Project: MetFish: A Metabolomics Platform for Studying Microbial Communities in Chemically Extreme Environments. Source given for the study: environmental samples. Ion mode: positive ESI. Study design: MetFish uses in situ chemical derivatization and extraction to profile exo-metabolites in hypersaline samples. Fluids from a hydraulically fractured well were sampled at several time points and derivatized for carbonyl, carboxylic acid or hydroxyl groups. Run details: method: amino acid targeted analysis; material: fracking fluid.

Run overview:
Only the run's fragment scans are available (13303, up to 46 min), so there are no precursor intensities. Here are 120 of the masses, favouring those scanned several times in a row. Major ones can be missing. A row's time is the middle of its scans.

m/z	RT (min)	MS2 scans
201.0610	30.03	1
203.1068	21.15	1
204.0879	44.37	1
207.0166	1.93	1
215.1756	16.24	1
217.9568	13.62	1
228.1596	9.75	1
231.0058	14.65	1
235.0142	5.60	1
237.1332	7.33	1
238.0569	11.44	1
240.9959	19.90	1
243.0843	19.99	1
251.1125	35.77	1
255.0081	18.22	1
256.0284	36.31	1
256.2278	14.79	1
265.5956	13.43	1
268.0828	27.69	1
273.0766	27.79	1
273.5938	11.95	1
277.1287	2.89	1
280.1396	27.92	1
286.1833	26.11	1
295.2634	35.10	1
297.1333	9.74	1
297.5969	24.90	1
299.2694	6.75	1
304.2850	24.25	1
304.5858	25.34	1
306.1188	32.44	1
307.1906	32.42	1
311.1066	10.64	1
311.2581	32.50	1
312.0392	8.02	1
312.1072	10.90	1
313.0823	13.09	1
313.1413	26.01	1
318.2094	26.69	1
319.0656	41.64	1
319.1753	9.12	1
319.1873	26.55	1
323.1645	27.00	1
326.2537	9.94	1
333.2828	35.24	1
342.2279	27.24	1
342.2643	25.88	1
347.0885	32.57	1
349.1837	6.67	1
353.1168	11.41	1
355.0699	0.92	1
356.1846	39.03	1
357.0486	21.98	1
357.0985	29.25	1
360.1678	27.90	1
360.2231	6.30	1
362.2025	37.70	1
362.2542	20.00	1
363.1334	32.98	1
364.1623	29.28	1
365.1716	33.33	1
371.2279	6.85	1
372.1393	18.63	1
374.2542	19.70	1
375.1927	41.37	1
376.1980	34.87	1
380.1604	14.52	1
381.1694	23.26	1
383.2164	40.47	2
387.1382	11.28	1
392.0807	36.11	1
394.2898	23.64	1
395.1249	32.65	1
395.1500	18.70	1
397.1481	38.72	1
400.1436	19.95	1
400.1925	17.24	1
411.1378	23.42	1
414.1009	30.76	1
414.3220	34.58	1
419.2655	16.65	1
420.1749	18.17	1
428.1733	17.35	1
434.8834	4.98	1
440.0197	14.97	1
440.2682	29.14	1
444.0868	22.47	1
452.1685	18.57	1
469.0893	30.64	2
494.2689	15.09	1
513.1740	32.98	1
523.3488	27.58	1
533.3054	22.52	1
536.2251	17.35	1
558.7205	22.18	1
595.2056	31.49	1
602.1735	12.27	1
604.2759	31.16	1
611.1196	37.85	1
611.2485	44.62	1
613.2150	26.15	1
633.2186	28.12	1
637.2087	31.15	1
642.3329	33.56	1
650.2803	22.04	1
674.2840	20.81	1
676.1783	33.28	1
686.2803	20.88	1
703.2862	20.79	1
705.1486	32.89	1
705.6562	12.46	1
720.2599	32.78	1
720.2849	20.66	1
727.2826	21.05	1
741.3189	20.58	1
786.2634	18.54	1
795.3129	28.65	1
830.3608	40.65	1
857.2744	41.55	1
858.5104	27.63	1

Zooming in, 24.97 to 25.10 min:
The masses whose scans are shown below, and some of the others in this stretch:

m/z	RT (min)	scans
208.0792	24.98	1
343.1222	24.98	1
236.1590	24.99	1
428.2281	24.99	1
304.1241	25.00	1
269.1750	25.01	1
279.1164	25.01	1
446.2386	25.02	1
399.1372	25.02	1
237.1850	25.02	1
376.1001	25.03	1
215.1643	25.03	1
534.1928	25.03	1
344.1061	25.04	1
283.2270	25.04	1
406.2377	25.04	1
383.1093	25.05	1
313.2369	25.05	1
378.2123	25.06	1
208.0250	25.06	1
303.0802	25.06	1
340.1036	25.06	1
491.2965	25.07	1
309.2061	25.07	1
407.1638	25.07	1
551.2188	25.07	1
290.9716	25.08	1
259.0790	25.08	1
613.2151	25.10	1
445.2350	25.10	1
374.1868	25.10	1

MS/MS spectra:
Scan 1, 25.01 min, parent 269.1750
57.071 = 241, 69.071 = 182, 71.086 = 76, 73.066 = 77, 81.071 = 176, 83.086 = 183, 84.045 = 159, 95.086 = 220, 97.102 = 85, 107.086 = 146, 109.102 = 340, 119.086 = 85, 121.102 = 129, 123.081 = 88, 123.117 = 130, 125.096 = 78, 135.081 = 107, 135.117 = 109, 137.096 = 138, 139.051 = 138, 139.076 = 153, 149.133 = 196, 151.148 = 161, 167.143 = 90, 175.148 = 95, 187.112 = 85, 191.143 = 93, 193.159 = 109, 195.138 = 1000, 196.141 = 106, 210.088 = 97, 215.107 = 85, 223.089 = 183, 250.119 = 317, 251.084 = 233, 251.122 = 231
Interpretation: Composition C15H25O4+; not identified further.
Peak formulas, by exact mass: 195.138 C12H19O2+ loss of C3H6O2 | 193.159 C13H21O+ loss of C2H4O3 | 191.143 C13H19O+ loss of C2H6O3 | 187.112 C13H15O+ | 175.148 C13H19+ loss of C2H6O4 | 167.143 C11H19O+ loss of C4H6O3 | 151.148 C11H19+ loss of C4H6O4 | 149.133 C11H17+ loss of C4H8O4 | 139.076 C8H11O2+ loss of C7H14O2 | 137.096 C9H13O+ loss of C6H12O3 | 135.117 C10H15+ loss of C5H10O4 | 135.081 C9H11O+ loss of C6H14O3 | 125.096 C8H13O+ loss of C7H12O3 | 123.117 C9H15+ loss of C6H10O4 | 123.081 C8H11O+ loss of C7H14O3 | 121.102 C9H13+ loss of C6H12O4 | 119.086 C9H11+ loss of C6H14O4 | 109.102 C8H13+ loss of C7H12O4 | 107.086 C8H11+ loss of C7H14O4 | 97.102 C7H13+ loss of C8H12O4 | 95.086 C7H11+ loss of C8H14O4 | 83.086 C6H11+ loss of C9H14O4 | 81.071 C6H9+ loss of C9H16O4 | 73.066 C4H9O+ loss of C11H16O3 | 71.086 C5H11+ loss of C10H14O4 | 69.071 C5H9+ | 57.071 C4H9+

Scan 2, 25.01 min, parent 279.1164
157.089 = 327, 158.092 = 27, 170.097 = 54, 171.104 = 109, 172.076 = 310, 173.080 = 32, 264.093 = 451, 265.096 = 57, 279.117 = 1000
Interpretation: [M+H]+ of C14H18N2O2S; a weak lead is 5-(dimethylamino)-N,N-dimethylnaphthalene-1-sulfonamide, CN(C)c1cccc2c(S(=O)(=O)N(C)C)cccc12 or something close to it. Likely class: Naphthalenes.
Candidates for C14H18N2O2S [M+H]+, with the chance of each: 5-(dimethylamino)-N,N-dimethylnaphthalene-1-sulfonamide, CN(C)c1cccc2c(S(=O)(=O)N(C)C)cccc12, p=18% | 5-(dimethylamino)-N-ethylnaphthalene-1-sulfonamide, CCNS(=O)(=O)c1cccc2c(N(C)C)cccc12, p=18% | something else, p=64%
Peak formulas, by exact mass: 279.117 C14H19N2O2S+ (precursor) | 264.093 C13H16N2O2S+• | 172.076 C11H10NO+ loss of C3H9NOS | 157.089 C11H11N+•

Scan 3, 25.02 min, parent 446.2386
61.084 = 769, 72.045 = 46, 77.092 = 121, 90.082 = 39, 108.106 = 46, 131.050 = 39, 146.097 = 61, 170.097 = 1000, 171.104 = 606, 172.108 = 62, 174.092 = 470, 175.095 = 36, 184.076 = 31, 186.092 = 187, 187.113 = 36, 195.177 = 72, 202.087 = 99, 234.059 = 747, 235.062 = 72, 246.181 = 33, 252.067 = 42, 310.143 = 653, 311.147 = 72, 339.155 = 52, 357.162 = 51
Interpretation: Low-mass fragments fit 146.097 C10H12N+. Formula: undetermined. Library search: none.

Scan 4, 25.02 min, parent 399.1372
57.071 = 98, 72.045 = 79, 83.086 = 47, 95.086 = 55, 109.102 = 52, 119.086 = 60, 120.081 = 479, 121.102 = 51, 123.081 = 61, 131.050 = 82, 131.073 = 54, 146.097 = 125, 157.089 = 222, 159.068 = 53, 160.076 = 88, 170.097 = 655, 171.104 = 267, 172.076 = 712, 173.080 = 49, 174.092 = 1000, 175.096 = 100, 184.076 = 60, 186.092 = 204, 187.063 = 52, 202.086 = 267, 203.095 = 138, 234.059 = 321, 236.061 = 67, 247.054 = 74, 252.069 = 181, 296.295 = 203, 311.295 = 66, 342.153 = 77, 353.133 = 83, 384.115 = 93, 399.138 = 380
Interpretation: [M+H]+ of C21H22N2O4S; best candidate, uncertain: CN(C)c1cccc2c(S(=O)(=O)NC(Cc3ccccc3)C(=O)O)cccc12.
Candidates for C21H22N2O4S [M+H]+, with the chance of each: CN(C)c1cccc2c(S(=O)(=O)NC(Cc3ccccc3)C(=O)O)cccc12, p=54% | something else, p=46%
Peak formulas, by exact mass: 399.138 C21H23N2O4S+ (precursor) | 353.133 C20H21N2O2S+ loss of CH2O2 | 247.054 C12H11N2O2S+ loss of C9H12O2 | 234.059 C12H12NO2S+ loss of C9H11NO2 | 203.095 C12H13NO2+• | 202.086 C12H12NO2+ loss of C9H11NO2S | 186.092 C12H12NO+ | 184.076 C12H10NO+ | 172.076 C11H10NO+ | 160.076 C10H10NO+ | 157.089 C11H11N+• | 146.097 C10H12N+ | 131.050 C9H7O+ | 123.081 C8H11O+ | 121.102 C9H13+ | 120.081 C8H10N+ | 119.086 C9H11+ | 109.102 C8H13+ | 95.086 C7H11+ | 83.086 C6H11+ | 72.045 C3H6NO+ | 57.071 C4H9+

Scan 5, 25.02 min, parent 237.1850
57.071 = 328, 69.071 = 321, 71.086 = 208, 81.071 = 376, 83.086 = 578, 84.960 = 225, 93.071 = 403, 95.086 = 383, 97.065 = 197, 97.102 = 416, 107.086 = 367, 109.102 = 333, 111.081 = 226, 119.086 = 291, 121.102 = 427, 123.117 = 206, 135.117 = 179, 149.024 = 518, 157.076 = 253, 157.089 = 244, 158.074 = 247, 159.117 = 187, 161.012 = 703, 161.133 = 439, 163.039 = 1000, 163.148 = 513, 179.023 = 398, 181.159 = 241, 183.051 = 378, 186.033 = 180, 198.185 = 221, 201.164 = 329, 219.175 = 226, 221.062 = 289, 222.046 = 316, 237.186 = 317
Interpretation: Composition C15H25O2+; not identified further.
Peak formulas, by exact mass: 237.186 C15H25O2+ (precursor) | 219.175 C15H23O+ loss of H2O | 201.164 C15H21+ loss of 2 H2O | 181.159 C12H21O+ loss of C3H4O | 163.148 C12H19+ loss of C3H6O2 | 161.133 C12H17+ loss of C3H8O2 | 159.117 C12H15+ | 135.117 C10H15+ loss of C5H10O2 | 123.117 C9H15+ loss of C6H10O2 | 121.102 C9H13+ loss of C6H12O2 | 119.086 C9H11+ loss of C6H14O2 | 111.081 C7H11O+ loss of C8H14O | 109.102 C8H13+ loss of C7H12O2 | 107.086 C8H11+ loss of C7H14O2 | 97.102 C7H13+ loss of C8H12O2 | 97.065 C6H9O+ loss of C9H16O | 95.086 C7H11+ loss of C8H14O2 | 93.071 C7H9+ loss of C8H16O2 | 83.086 C6H11+ loss of C9H14O2 | 81.071 C6H9+ loss of C9H16O2 | 71.086 C5H11+ loss of C10H14O2 | 69.071 C5H9+ loss of C10H16O2 | 57.071 C4H9+ loss of C11H16O2

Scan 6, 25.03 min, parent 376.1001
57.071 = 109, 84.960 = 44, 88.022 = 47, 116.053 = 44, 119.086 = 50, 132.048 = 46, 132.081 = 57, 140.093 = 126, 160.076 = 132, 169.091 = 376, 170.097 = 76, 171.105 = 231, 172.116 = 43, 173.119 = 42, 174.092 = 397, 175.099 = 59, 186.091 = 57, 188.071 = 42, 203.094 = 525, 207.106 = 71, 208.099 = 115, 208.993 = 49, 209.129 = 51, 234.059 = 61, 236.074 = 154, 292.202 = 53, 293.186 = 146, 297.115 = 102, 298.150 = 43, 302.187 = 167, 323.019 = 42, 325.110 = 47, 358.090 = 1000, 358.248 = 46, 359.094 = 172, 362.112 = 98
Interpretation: Precursor loses H2O to 358.090. Low-mass fragments fit 132.081 C9H10N+, 57.071 C4H9+. Formula: undetermined. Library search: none.

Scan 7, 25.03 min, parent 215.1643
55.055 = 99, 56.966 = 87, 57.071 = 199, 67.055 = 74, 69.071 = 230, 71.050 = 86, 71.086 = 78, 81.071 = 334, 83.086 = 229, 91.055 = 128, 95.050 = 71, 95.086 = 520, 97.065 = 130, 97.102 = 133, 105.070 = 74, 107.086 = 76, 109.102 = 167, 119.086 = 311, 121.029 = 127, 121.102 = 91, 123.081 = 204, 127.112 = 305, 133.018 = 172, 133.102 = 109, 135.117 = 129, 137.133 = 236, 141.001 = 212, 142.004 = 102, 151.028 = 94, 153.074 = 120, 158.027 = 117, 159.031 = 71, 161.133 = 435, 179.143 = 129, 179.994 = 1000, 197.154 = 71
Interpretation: Likely formula C12H22O3 ([M+H]+, ion C12H23O3+).
Peak formulas, by exact mass: 197.154 C12H21O2+ loss of H2O | 179.143 C12H19O+ loss of 2 H2O | 161.133 C12H17+ loss of 3 H2O | 137.133 C10H17+ loss of C2H6O3 | 135.117 C10H15+ | 133.102 C10H13+ | 127.112 C8H15O+ loss of C4H8O2 | 121.102 C9H13+ | 119.086 C9H11+ | 109.102 C8H13+ loss of C4H10O3 | 107.086 C8H11+ | 105.070 C8H9+ | 97.102 C7H13+ loss of C5H10O3 | 97.065 C6H9O+ loss of C6H14O2 | 95.086 C7H11+ loss of C5H12O3 | 95.050 C6H7O+ | 91.055 C7H7+ | 83.086 C6H11+ loss of C6H12O3 | 81.071 C6H9+ loss of C6H14O3 | 71.086 C5H11+ loss of C7H12O3 | 71.050 C4H7O+ loss of C8H16O2 | 69.071 C5H9+ loss of C7H14O3 | 67.055 C5H7+ loss of C7H16O3 | 57.071 C4H9+ loss of C8H14O3 | 55.055 C4H7+ loss of C8H16O3

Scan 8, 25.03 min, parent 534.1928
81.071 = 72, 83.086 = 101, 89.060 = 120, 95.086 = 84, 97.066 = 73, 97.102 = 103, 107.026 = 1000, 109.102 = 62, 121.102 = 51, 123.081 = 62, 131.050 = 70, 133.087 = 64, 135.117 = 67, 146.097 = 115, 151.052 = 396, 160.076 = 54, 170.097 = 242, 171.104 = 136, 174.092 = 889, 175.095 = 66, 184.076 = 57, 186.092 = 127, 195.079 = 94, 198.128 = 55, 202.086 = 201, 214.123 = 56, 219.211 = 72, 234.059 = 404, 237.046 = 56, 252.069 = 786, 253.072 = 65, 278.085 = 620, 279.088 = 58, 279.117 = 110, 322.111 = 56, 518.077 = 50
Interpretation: Low-mass fragments fit 146.097 C10H12N+, 135.117 C10H15+, 133.087 C6H13O3+, 123.081 C8H11O+, 121.102 C9H13+, 109.102 C8H13+, 97.102 C7H13+, 97.066 C6H9O+, 95.086 C7H11+, 89.060 C4H9O2+, 83.086 C6H11+, 81.071 C6H9+. Formula: undetermined. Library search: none.

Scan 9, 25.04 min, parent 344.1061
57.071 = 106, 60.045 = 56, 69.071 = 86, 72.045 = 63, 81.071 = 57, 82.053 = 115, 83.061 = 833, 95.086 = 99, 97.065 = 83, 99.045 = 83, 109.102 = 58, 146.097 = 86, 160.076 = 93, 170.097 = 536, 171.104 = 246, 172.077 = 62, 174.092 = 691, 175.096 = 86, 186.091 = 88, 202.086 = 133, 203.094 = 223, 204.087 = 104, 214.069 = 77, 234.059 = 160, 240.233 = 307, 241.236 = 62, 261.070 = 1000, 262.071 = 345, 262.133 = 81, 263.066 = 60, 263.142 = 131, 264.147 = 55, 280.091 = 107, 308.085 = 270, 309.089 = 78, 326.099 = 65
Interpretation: Tentative composition C17H18N3O3S+. Another ion of the same compound would help confirm this.
Peak formulas, by exact mass: 326.099 C17H16N3O2S+ loss of H2O | 280.091 C16H14N3S+ loss of CH2O2 + H2O | 263.066 C16H11N2S+ | 261.070 C13H13N2O2S+ loss of C4H5NO | 234.059 C12H12NO2S+ loss of C5H6N2O | 214.069 C13H12NS+ loss of C4H6N2O3 | 203.094 C12H13NO2+• | 202.086 C12H12NO2+ loss of C5H6N2OS | 186.091 C12H12NO+ loss of C5H6N2O2S | 172.077 C11H10NO+ loss of C6H8N2O2S | 160.076 C10H10NO+ loss of C7H8N2O2S | 146.097 C10H12N+ loss of C7H6N2O3S | 109.102 C8H13+ | 99.045 C5H7O2+ | 97.065 C6H9O+ | 95.086 C7H11+ | 83.061 C4H7N2+ | 81.071 C6H9+ | 72.045 C3H6NO+ | 69.071 C5H9+ | 60.045 C2H6NO+ | 57.071 C4H9+

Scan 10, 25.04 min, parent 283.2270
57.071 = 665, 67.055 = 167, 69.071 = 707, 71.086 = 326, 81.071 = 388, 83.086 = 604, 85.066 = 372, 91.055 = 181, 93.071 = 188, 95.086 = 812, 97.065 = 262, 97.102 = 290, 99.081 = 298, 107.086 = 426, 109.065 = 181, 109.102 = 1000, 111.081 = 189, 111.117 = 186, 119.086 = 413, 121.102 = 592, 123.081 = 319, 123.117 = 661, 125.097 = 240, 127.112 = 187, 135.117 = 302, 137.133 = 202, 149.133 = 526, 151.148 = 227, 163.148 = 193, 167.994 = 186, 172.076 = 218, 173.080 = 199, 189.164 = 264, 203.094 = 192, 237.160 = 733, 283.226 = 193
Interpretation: Likely formula C17H30O3 ([M+H]+, ion C17H31O3+).
Peak formulas, by exact mass: 283.226 C17H31O3+ (precursor) | 189.164 C14H21+ | 163.148 C12H19+ loss of C5H12O3 | 151.148 C11H19+ loss of C6H12O3 | 149.133 C11H17+ loss of C6H14O3 | 137.133 C10H17+ loss of C7H14O3 | 135.117 C10H15+ loss of C7H16O3 | 127.112 C8H15O+ loss of C9H16O2 | 125.097 C8H13O+ loss of C9H18O2 | 123.117 C9H15+ loss of C8H16O3 | 123.081 C8H11O+ loss of C9H20O2 | 121.102 C9H13+ loss of C8H18O3 | 119.086 C9H11+ | 111.117 C8H15+ loss of C9H16O3 | 111.081 C7H11O+ loss of C10H20O2 | 109.102 C8H13+ loss of C9H18O3 | 109.065 C7H9O+ loss of C10H22O2 | 107.086 C8H11+ loss of C9H20O3 | 99.081 C6H11O+ loss of C11H20O2 | 97.102 C7H13+ loss of C10H18O3 | 97.065 C6H9O+ loss of C11H22O2 | 95.086 C7H11+ loss of C10H20O3 | 93.071 C7H9+ loss of C10H22O3 | 91.055 C7H7+ | 85.066 C5H9O+ loss of C12H22O2 | 83.086 C6H11+ | 81.071 C6H9+ | 71.086 C5H11+ | 69.071 C5H9+ | 67.055 C5H7+ | 57.071 C4H9+

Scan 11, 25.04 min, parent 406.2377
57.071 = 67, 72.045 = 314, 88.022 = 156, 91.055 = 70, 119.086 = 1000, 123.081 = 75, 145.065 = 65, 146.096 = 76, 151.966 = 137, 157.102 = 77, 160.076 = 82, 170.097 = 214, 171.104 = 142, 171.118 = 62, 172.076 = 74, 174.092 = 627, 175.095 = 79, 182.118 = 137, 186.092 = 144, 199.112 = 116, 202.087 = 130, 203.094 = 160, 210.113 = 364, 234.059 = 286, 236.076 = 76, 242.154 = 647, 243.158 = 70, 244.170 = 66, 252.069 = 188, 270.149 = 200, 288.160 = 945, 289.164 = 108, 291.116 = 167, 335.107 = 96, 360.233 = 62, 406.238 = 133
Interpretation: Tentative composition C26H32NO3+.
Peak formulas, by exact mass: 406.238 C26H32NO3+ (precursor) | 360.233 C25H30NO+ loss of CH2O2 | 288.160 C17H22NO3+ loss of C9H10 | 270.149 C17H20NO2+ loss of C9H12O | 244.170 C16H22NO+ loss of C10H10O2 | 242.154 C16H20NO+ loss of C10H12O2 | 210.113 C11H16NO3+ loss of C15H16 | 203.094 C12H13NO2+• | 202.087 C12H12NO2+ | 199.112 C14H15O+ | 186.092 C12H12NO+ | 182.118 C10H16NO2+ | 172.076 C11H10NO+ | 171.118 C13H15+ | 160.076 C10H10NO+ | 157.102 C12H13+ | 146.096 C10H12N+ | 145.065 C10H9O+ | 123.081 C8H11O+ | 119.086 C9H11+ | 91.055 C7H7+ | 72.045 C3H6NO+ | 57.071 C4H9+

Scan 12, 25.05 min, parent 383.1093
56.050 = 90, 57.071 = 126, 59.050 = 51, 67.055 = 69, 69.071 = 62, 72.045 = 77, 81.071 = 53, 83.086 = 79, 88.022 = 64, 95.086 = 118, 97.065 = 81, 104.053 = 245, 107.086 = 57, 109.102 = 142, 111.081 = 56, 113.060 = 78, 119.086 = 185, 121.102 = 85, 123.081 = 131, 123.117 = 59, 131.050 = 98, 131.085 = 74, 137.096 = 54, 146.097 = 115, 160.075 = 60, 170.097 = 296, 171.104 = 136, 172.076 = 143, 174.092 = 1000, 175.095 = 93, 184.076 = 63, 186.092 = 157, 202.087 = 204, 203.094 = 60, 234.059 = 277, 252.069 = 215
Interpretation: Low-mass fragments fit 146.097 C10H12N+, 123.117 C9H15+, 123.081 C8H11O+, 121.102 C9H13+, 119.086 C9H11+, 113.060 C6H9O2+, 111.081 C7H11O+, 109.102 C8H13+, 107.086 C8H11+, 97.065 C6H9O+, 95.086 C7H11+, 83.086 C6H11+, 81.071 C6H9+, 72.045 C3H6NO+, 69.071 C5H9+, 67.055 C5H7+, 59.050 C3H7O+, 57.071 C4H9+, 56.050 C3H6N+. Tentative formulas, best first: C17H23N2O4S2+, score 0.46. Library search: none.

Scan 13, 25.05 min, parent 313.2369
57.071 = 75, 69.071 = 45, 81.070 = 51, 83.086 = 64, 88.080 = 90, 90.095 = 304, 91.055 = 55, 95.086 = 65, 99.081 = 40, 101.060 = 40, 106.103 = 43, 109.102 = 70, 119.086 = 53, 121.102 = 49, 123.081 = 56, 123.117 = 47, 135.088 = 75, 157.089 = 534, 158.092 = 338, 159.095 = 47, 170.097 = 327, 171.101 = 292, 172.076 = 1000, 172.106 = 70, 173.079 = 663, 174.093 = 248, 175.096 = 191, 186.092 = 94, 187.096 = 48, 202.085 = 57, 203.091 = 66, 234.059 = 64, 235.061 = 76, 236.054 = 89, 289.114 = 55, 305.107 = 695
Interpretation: Low-mass fragments fit 109.102 C8H13+, 95.086 C7H11+, 91.055 C7H7+, 83.086 C6H11+, 81.070 C6H9+, 57.071 C4H9+. Formula: undetermined. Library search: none.

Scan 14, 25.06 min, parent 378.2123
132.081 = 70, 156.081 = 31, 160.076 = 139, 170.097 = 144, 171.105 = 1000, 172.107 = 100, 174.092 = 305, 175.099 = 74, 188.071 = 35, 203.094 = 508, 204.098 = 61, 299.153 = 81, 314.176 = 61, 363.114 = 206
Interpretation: Tentative composition C17H32NO8+. A better scan would help confirm this.
Peak formulas, by exact mass: 203.094 C12H13NO2+• | 160.076 C10H10NO+

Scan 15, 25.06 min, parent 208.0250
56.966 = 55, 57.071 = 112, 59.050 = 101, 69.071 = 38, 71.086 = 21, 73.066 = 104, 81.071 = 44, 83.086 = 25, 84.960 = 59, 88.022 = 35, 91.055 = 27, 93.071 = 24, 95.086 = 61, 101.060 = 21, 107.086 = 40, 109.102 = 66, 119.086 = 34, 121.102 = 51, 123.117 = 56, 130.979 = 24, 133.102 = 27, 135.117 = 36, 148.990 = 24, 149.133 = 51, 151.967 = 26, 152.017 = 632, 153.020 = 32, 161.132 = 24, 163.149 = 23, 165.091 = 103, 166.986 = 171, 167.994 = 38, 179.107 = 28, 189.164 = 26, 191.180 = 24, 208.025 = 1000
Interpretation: Formula: undetermined. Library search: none.

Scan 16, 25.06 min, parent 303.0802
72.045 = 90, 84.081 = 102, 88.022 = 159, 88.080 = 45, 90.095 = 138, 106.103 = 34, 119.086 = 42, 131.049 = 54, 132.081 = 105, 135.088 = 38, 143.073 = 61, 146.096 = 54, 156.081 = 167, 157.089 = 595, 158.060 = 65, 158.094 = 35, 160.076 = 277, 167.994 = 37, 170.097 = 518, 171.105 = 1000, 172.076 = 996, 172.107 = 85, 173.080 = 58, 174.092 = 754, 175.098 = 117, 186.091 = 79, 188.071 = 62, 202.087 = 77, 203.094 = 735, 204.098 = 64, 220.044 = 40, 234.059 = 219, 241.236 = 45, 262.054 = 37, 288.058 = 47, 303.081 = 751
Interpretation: Likely formula C15H14N2O3S ([M+H]+, ion C15H15N2O3S+).
Peak formulas, by exact mass: 303.081 C15H15N2O3S+ (precursor) | 234.059 C12H12NO2S+ loss of C3H3NO | 220.044 C11H10NO2S+ loss of C4H5NO | 203.094 C12H13NO2+• | 202.087 C12H12NO2+ loss of C3H3NOS | 172.076 C11H10NO+ loss of C4H5NO2S | 160.076 C10H10NO+ loss of C5H5NO2S | 158.060 C10H8NO+ loss of C5H7NO2S | 157.089 C11H11N+• | 156.081 C11H10N+ loss of C4H5NO3S | 146.096 C10H12N+ loss of C5H3NO3S | 132.081 C9H10N+ loss of C6H5NO3S | 131.049 C9H7O+ loss of C6H8N2O2S | 119.086 C9H11+ loss of C6H4N2O3S | 88.022 C3H6NS+ | 84.081 C5H10N+ | 72.045 C3H6NO+

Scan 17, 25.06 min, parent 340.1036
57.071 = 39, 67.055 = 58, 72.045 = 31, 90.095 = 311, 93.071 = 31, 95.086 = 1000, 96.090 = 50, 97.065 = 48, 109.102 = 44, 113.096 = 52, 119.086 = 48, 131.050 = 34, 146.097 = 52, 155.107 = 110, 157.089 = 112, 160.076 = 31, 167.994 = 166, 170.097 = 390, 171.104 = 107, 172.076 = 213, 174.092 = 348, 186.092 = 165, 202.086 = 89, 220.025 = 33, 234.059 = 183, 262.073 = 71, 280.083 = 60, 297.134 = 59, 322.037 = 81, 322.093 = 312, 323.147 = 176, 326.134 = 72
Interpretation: C15H18NO8+ fits the precursor's mass; [M+H]+ of C15H17NO8. Structure not assigned.
Peak formulas, by exact mass: 322.093 C15H16NO7+ loss of H2O | 280.083 C13H14NO6+ loss of C2H4O2 | 262.073 C13H12NO5+ loss of C2H6O3 | 186.092 C12H12NO+ loss of C3H6O7 | 172.076 C11H10NO+ loss of C4H8O7 | 157.089 C11H11N+• | 155.107 C9H15O2+ loss of C6H3NO6 | 146.097 C10H12N+ loss of C5H6O8 | 119.086 C9H11+ | 113.096 C7H13O+ | 109.102 C8H13+ | 97.065 C6H9O+ | 95.086 C7H11+ | 67.055 C5H7+

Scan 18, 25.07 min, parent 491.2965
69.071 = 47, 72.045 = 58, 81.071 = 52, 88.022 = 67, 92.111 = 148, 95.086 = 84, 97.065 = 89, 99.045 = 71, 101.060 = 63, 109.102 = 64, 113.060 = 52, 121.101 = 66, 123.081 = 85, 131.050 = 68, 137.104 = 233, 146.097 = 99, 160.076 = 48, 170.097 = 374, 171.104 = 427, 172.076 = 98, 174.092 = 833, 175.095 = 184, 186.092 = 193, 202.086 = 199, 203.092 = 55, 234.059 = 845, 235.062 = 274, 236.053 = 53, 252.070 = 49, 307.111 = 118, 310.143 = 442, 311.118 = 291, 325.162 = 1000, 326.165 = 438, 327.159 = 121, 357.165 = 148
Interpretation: Low-mass fragments fit 146.097 C10H12N+, 121.101 C9H13+, 113.060 C6H9O2+, 109.102 C8H13+, 101.060 C5H9O2+, 99.045 C5H7O2+, 97.065 C6H9O+, 95.086 C7H11+, 81.071 C6H9+, 72.045 C3H6NO+. Formula: undetermined. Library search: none.

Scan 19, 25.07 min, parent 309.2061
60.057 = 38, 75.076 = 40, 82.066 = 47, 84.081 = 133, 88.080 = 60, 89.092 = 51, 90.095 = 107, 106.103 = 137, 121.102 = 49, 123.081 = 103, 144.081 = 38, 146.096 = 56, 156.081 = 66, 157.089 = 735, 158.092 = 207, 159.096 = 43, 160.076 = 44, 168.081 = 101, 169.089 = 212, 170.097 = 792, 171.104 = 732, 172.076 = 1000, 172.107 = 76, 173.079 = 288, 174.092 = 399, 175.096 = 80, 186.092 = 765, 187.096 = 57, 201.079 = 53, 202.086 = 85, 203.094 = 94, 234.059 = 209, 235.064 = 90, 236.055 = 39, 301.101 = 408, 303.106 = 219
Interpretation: Low-mass fragments fit 156.081 C11H10N+, 123.081 C8H11O+, 84.081 C5H10N+. Formula: undetermined. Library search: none.

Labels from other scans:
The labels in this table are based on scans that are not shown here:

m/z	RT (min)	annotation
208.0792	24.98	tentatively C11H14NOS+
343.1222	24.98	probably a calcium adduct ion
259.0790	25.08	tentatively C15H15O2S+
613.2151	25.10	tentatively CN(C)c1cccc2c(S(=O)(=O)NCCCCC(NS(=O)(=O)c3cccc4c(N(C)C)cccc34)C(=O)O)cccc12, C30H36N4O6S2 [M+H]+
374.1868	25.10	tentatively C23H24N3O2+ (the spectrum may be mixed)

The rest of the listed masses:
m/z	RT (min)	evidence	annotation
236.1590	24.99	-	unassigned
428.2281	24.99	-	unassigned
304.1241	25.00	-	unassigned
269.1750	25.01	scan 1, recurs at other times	C15H25O4+ (perhaps background, or a peak's tail)
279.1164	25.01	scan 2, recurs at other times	tentatively 5-(dimethylamino)-N,N-dimethylnaphthalene-1-sulfonamide or an isomer, C14H18N2O2S [M+H]+ (perhaps background, or a peak's tail)
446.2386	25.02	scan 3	unassigned
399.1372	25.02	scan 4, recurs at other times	tentatively CN(C)c1cccc2c(S(=O)(=O)NC(Cc3ccccc3)C(=O)O)cccc12, C21H22N2O4S [M+H]+ (perhaps background, or a peak's tail)
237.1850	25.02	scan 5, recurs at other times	C15H25O2+ (perhaps background, or a peak's tail)
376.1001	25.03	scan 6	unassigned
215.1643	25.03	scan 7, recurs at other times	probably C12H22O3 [M+H]+ (perhaps background, or a peak's tail)
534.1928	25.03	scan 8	unassigned
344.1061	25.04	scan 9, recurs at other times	tentatively C17H18N3O3S+ (perhaps background, or a peak's tail)
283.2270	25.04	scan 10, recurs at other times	probably C17H30O3 [M+H]+ (perhaps background, or a peak's tail)
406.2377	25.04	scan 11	tentatively C26H32NO3+
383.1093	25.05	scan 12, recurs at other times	unassigned (perhaps background, or a peak's tail)
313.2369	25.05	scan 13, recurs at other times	unassigned (perhaps background, or a peak's tail)
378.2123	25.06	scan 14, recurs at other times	tentatively C17H32NO8+ (perhaps background, or a peak's tail)
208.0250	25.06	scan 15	unassigned
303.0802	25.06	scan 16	probably C15H14N2O3S [M+H]+
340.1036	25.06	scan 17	probably C15H17NO8 [M+H]+
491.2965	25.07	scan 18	unassigned
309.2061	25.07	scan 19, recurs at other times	unassigned (perhaps background, or a peak's tail)
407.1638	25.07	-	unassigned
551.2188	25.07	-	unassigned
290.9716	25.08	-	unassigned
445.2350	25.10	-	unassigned